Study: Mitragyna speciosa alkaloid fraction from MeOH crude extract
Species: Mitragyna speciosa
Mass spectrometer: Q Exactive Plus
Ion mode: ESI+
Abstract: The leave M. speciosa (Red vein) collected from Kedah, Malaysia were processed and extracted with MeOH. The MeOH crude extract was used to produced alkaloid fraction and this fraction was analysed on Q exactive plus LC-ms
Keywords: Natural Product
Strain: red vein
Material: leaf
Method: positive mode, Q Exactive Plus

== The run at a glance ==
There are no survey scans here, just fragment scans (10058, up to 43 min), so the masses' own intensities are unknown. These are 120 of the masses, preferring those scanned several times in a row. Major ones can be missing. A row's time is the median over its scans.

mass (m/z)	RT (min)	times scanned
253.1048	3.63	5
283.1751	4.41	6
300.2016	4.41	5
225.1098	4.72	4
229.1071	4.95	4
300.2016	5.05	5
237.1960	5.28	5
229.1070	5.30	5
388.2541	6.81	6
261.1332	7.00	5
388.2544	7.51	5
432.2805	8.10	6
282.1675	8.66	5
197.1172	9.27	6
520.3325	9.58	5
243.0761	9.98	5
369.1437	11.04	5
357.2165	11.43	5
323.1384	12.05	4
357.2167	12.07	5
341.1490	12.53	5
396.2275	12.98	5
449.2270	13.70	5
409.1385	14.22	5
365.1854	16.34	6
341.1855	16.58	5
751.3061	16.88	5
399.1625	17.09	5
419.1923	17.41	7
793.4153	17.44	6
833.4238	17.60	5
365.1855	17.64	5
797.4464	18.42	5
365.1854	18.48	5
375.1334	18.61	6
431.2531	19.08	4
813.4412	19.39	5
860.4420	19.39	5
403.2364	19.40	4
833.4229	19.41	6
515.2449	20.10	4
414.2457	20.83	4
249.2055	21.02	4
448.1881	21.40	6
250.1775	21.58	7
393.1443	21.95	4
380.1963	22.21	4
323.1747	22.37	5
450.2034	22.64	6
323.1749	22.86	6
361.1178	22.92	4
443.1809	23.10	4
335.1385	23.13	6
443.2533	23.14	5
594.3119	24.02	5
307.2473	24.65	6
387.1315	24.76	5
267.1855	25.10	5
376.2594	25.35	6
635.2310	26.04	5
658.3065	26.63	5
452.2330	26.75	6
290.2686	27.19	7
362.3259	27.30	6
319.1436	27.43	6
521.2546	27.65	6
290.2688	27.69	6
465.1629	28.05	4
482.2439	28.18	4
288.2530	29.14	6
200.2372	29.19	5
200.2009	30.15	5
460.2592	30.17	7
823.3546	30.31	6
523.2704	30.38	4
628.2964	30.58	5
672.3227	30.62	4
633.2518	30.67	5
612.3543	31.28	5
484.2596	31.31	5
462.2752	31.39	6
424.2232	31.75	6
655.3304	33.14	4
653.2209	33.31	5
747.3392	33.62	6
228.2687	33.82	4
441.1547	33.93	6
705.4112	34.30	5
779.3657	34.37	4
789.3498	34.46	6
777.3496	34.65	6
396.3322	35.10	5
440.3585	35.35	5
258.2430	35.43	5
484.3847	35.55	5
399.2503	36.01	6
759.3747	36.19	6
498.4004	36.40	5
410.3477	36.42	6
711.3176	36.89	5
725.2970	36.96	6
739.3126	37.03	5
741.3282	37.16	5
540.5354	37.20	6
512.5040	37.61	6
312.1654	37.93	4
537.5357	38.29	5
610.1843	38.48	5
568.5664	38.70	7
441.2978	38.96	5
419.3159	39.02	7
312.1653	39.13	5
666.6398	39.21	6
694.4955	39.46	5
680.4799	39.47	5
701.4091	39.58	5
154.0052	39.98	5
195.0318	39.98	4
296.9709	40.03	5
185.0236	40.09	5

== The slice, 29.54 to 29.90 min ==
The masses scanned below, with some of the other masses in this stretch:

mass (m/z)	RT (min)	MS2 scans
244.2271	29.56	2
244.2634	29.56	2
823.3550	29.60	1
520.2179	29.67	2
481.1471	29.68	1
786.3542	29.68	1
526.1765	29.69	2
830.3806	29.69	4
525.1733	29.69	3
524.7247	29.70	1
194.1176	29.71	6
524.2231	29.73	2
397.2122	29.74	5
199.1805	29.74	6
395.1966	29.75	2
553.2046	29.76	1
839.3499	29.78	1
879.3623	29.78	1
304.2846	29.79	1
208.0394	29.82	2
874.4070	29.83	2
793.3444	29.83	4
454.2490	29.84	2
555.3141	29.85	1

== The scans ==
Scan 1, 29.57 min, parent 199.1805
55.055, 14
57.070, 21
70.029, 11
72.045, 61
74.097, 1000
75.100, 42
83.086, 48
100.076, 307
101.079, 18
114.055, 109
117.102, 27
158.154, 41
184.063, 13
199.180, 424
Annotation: Ion C11H23N2O+, likely [M+H]+ of C11H22N2O; structure open. Confidence 0.94. Class: Organic carbonic acids and derivatives.
Possible structures for C11H22N2O [M+H]+ (probability):
3-cyclohexyl-1,1-diethylurea, CCN(CC)C(=O)NC1CCCCC1 (20%)
none of these (80%)

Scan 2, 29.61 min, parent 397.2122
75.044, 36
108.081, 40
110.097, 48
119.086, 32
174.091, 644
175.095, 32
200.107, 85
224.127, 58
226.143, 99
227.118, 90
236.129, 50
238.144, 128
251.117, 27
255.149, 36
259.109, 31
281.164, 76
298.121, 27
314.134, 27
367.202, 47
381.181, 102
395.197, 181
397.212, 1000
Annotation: Ion C23H29N2O4+, likely [M+H]+ of C23H28N2O4; structure open. Confidence 0.95.
Possible structures for C23H28N2O4 [M+H]+ (probability):
Paynantheine, C=CC1CN2CCc3c([nH]c4cccc(OC)c34)C2CC1C(=COC)C(=O)OC (46%)
none of these (54%)

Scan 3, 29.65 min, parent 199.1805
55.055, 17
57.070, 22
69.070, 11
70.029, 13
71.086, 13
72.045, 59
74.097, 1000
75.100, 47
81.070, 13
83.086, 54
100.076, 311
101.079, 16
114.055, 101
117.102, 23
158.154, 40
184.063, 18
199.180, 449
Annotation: Ion C11H23N2O+, likely [M+H]+ of C11H22N2O; structure open. Confidence 0.95. Class: Organic carbonic acids and derivatives.
Possible structures for C11H22N2O [M+H]+ (probability):
3-cyclohexyl-1,1-diethylurea, CCN(CC)C(=O)NC1CCCCC1 (20%)
none of these (80%)

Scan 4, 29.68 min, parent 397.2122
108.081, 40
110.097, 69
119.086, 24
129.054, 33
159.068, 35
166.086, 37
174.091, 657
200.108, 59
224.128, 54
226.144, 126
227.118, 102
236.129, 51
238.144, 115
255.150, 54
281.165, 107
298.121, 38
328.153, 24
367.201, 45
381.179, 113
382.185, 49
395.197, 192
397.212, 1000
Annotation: Ion C23H29N2O4+, likely [M+H]+ of C23H28N2O4; structure open. Confidence 0.95.
Possible structures for C23H28N2O4 [M+H]+ (probability):
Paynantheine, C=CC1CN2CCc3c([nH]c4cccc(OC)c34)C2CC1C(=COC)C(=O)OC (46%)
none of these (54%)

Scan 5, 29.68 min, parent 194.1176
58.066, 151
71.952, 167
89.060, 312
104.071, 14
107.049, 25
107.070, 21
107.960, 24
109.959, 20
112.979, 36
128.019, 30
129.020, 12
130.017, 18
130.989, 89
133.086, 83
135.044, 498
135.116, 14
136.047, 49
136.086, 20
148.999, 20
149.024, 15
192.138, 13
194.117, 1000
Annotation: Precursor loses C3H9N to 135.044. Composition C11H16NO2+; not identified further. A better scan would help confirm this. Confidence 0.98.
Possible structures for C11H16NO2 [M]+ (probability):
(4-carboxyphenyl)methyl-trimethylazanium, C[N+](C)(C)Cc1ccc(C(=O)O)cc1 (37%)
none of these (63%)

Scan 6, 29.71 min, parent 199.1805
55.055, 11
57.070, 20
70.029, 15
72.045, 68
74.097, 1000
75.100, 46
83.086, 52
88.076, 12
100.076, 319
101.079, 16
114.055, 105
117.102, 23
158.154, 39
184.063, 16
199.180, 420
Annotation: Ion C11H23N2O+, likely [M+H]+ of C11H22N2O; structure open. Confidence 0.94. Class: Organic carbonic acids and derivatives.
Possible structures for C11H22N2O [M+H]+ (probability):
3-cyclohexyl-1,1-diethylurea, CCN(CC)C(=O)NC1CCCCC1 (20%)
none of these (80%)

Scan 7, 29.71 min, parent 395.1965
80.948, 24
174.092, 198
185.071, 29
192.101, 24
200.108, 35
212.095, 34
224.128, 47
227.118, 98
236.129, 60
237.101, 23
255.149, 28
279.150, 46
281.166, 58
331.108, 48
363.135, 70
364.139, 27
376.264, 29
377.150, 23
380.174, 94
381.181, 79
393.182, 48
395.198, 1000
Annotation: Ion C23H27N2O4+, likely [M+H]+ of C23H26N2O4; structure open. Confidence 0.83.

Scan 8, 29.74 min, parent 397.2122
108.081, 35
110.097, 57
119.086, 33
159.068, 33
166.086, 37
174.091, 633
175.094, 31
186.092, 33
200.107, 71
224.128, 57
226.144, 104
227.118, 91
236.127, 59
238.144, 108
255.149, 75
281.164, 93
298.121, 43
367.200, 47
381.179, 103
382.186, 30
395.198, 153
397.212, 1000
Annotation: Ion C23H29N2O4+, likely [M+H]+ of C23H28N2O4; structure open. Confidence 0.95.
Possible structures for C23H28N2O4 [M+H]+ (probability):
Paynantheine, C=CC1CN2CCc3c([nH]c4cccc(OC)c34)C2CC1C(=COC)C(=O)OC (46%)
none of these (54%)

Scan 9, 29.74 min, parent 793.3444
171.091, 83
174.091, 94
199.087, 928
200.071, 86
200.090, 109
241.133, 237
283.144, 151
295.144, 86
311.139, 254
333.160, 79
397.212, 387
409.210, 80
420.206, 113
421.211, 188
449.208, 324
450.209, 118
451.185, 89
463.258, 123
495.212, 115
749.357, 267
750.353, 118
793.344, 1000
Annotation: Precursor loses CO2 to 749.357. Best ion formula, uncertain: C44H49N4O10+. Confidence 0.56.

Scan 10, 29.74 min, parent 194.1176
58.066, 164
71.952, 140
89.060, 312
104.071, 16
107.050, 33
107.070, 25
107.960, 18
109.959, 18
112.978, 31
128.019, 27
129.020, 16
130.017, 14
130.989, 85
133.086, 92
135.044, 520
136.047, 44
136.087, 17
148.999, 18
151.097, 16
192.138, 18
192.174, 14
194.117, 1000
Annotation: Precursor loses C3H9N to 135.044. Composition C11H16NO2+; not identified further. A better scan would help confirm this. Confidence 0.98.
Possible structures for C11H16NO2 [M]+ (probability):
(4-carboxyphenyl)methyl-trimethylazanium, C[N+](C)(C)Cc1ccc(C(=O)O)cc1 (37%)
none of these (63%)

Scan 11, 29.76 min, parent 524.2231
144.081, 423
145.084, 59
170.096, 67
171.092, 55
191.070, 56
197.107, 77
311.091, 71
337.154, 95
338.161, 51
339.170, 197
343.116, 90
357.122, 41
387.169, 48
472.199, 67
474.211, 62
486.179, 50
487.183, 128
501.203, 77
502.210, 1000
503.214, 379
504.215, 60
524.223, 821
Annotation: Fragments with one fitting formula: 171.092 C11H11N2+, 170.096 C12H12N+, 144.081 C10H10N+.

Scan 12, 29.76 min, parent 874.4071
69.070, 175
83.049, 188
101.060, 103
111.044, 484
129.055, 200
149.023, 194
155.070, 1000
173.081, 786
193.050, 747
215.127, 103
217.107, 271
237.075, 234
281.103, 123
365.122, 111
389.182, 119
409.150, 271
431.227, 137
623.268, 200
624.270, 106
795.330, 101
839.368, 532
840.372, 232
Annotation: Precursor loses H2O + NH3 to 839.368. Fragments with one fitting formula: 101.060 C5H9O2+, 83.049 C5H7O+, 69.070 C5H9+.

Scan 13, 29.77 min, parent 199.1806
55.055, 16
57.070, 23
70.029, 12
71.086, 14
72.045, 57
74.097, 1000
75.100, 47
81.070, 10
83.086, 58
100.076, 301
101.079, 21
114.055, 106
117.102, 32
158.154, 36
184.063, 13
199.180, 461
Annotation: Ion C11H23N2O+, likely [M+H]+ of C11H22N2O; structure open. Confidence 0.94. Class: Organic carbonic acids and derivatives.
Possible structures for C11H22N2O [M+H]+ (probability):
3-cyclohexyl-1,1-diethylurea, CCN(CC)C(=O)NC1CCCCC1 (20%)
none of these (80%)

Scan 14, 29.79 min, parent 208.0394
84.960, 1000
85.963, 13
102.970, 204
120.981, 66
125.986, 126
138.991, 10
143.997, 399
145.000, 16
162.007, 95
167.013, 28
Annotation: Likely calcium adduct ion: CaC7H10N3O2+. Confidence 0.80.

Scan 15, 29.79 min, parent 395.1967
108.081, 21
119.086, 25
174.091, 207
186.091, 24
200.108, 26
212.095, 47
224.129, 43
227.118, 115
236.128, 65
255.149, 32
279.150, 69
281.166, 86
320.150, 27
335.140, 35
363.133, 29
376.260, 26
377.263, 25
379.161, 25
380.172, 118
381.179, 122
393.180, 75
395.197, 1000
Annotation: Ion C23H27N2O4+, likely [M+H]+ of C23H26N2O4; structure open. Confidence 0.86.

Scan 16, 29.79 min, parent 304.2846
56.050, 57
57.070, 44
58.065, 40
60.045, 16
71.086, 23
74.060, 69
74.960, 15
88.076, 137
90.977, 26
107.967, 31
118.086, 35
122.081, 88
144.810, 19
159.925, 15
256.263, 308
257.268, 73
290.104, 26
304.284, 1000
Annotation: [M+H]+ of C17H37NO3; a weak lead is N,N-bis(2-hydroxyethyl)tridecan-1-amine oxide, CCCCCCCCCCCCC[N+]([O-])(CCO)CCO or something close to it. Confidence 0.54. Class: Organonitrogen compounds.

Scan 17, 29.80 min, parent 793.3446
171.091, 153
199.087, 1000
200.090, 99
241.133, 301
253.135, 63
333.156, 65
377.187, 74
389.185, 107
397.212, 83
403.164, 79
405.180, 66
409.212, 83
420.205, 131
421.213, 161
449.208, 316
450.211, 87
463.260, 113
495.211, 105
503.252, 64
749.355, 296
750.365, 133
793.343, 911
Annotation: Precursor loses CO2 to 749.355. Best ion formula, uncertain: C44H49N4O10+. Confidence 0.56.

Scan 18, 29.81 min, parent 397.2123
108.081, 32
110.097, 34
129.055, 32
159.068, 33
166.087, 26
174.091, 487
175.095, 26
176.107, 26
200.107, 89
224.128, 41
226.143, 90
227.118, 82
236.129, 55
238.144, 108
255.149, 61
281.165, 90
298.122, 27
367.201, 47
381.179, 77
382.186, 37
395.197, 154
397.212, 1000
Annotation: Ion C23H29N2O4+, likely [M+H]+ of C23H28N2O4; structure open. Confidence 0.95.
Possible structures for C23H28N2O4 [M+H]+ (probability):
Paynantheine, C=CC1CN2CCc3c([nH]c4cccc(OC)c34)C2CC1C(=COC)C(=O)OC (46%)
none of these (54%)

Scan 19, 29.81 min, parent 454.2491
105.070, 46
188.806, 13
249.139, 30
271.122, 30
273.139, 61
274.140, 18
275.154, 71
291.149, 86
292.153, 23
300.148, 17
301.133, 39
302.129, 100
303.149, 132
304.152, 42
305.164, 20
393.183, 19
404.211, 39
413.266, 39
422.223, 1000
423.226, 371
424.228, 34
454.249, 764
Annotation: Precursor loses CH4O to 422.223. Ion C29H32N3O2+, likely [M+H]+ of C29H31N3O2; structure open. Confidence 0.74.

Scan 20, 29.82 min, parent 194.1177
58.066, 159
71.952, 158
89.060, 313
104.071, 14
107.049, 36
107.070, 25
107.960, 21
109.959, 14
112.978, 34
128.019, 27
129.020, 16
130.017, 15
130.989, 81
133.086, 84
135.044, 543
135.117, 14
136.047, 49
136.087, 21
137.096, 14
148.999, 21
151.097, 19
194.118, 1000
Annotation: Composition C11H16NO2+; not identified further. Confidence 1.00.
Possible structures for C11H16NO2 [M]+ (probability):
(4-carboxyphenyl)methyl-trimethylazanium, C[N+](C)(C)Cc1ccc(C(=O)O)cc1 (23%)
none of these (77%)

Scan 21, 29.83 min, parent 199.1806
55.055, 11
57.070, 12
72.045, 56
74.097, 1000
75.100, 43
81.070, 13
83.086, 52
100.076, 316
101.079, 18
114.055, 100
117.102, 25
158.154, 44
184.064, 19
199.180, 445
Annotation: Ion C11H23N2O+, likely [M+H]+ of C11H22N2O; structure open. Confidence 0.94. Class: Organic carbonic acids and derivatives.
Possible structures for C11H22N2O [M+H]+ (probability):
3-cyclohexyl-1,1-diethylurea, CCN(CC)C(=O)NC1CCCCC1 (20%)
none of these (80%)

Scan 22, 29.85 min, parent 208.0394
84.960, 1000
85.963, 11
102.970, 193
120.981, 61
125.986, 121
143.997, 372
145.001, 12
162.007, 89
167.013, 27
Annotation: Likely calcium adduct ion: CaC7H10N3O2+. Confidence 0.80.

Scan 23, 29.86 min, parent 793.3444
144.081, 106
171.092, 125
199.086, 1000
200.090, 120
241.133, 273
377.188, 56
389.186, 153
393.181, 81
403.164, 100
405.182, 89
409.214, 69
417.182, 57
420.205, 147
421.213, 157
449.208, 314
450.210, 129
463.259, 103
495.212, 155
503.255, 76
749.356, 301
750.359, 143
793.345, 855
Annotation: Precursor loses CO2 to 749.356. Best ion formula, uncertain: C44H49N4O10+. Confidence 0.56.

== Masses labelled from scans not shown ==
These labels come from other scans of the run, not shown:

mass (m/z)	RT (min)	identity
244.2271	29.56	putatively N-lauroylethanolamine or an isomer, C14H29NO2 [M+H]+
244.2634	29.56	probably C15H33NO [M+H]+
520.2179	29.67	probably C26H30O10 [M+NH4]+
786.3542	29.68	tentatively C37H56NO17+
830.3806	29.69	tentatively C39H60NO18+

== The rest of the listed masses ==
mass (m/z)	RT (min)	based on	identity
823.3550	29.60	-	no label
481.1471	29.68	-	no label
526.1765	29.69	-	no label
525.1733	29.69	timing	probably [M+Na]+ of the molecule that gives 520.2179 (C26H30O10)
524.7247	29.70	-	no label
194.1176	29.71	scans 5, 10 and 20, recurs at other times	probably C11H16NO2+ (perhaps background, or a peak's tail)
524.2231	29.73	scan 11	no label
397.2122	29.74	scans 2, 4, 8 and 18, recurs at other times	probably C23H28N2O4 [M+H]+ (perhaps background, or a peak's tail)
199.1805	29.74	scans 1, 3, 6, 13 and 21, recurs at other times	probably C11H22N2O [M+H]+ (perhaps background, or a peak's tail)
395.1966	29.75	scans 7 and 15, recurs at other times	probably C23H26N2O4 [M+H]+ (perhaps background, or a peak's tail)
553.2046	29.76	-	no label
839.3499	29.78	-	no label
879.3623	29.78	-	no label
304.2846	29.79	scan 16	tentatively N,N-bis(2-hydroxyethyl)tridecan-1-amine oxide or an isomer, C17H37NO3 [M+H]+, usually a lab contaminant
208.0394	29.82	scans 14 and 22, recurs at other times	probably a calcium adduct ion (perhaps background, or a peak's tail)
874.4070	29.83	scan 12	no label
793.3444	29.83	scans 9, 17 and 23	tentatively C44H49N4O10+
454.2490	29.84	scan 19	probably C29H31N3O2 [M+H]+
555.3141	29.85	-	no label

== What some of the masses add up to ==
- At 29.67 min, 2 masses probably come from one molecule, C26H30O10: 520.2179 [M+NH4]+ and 525.1733 [M+Na]+.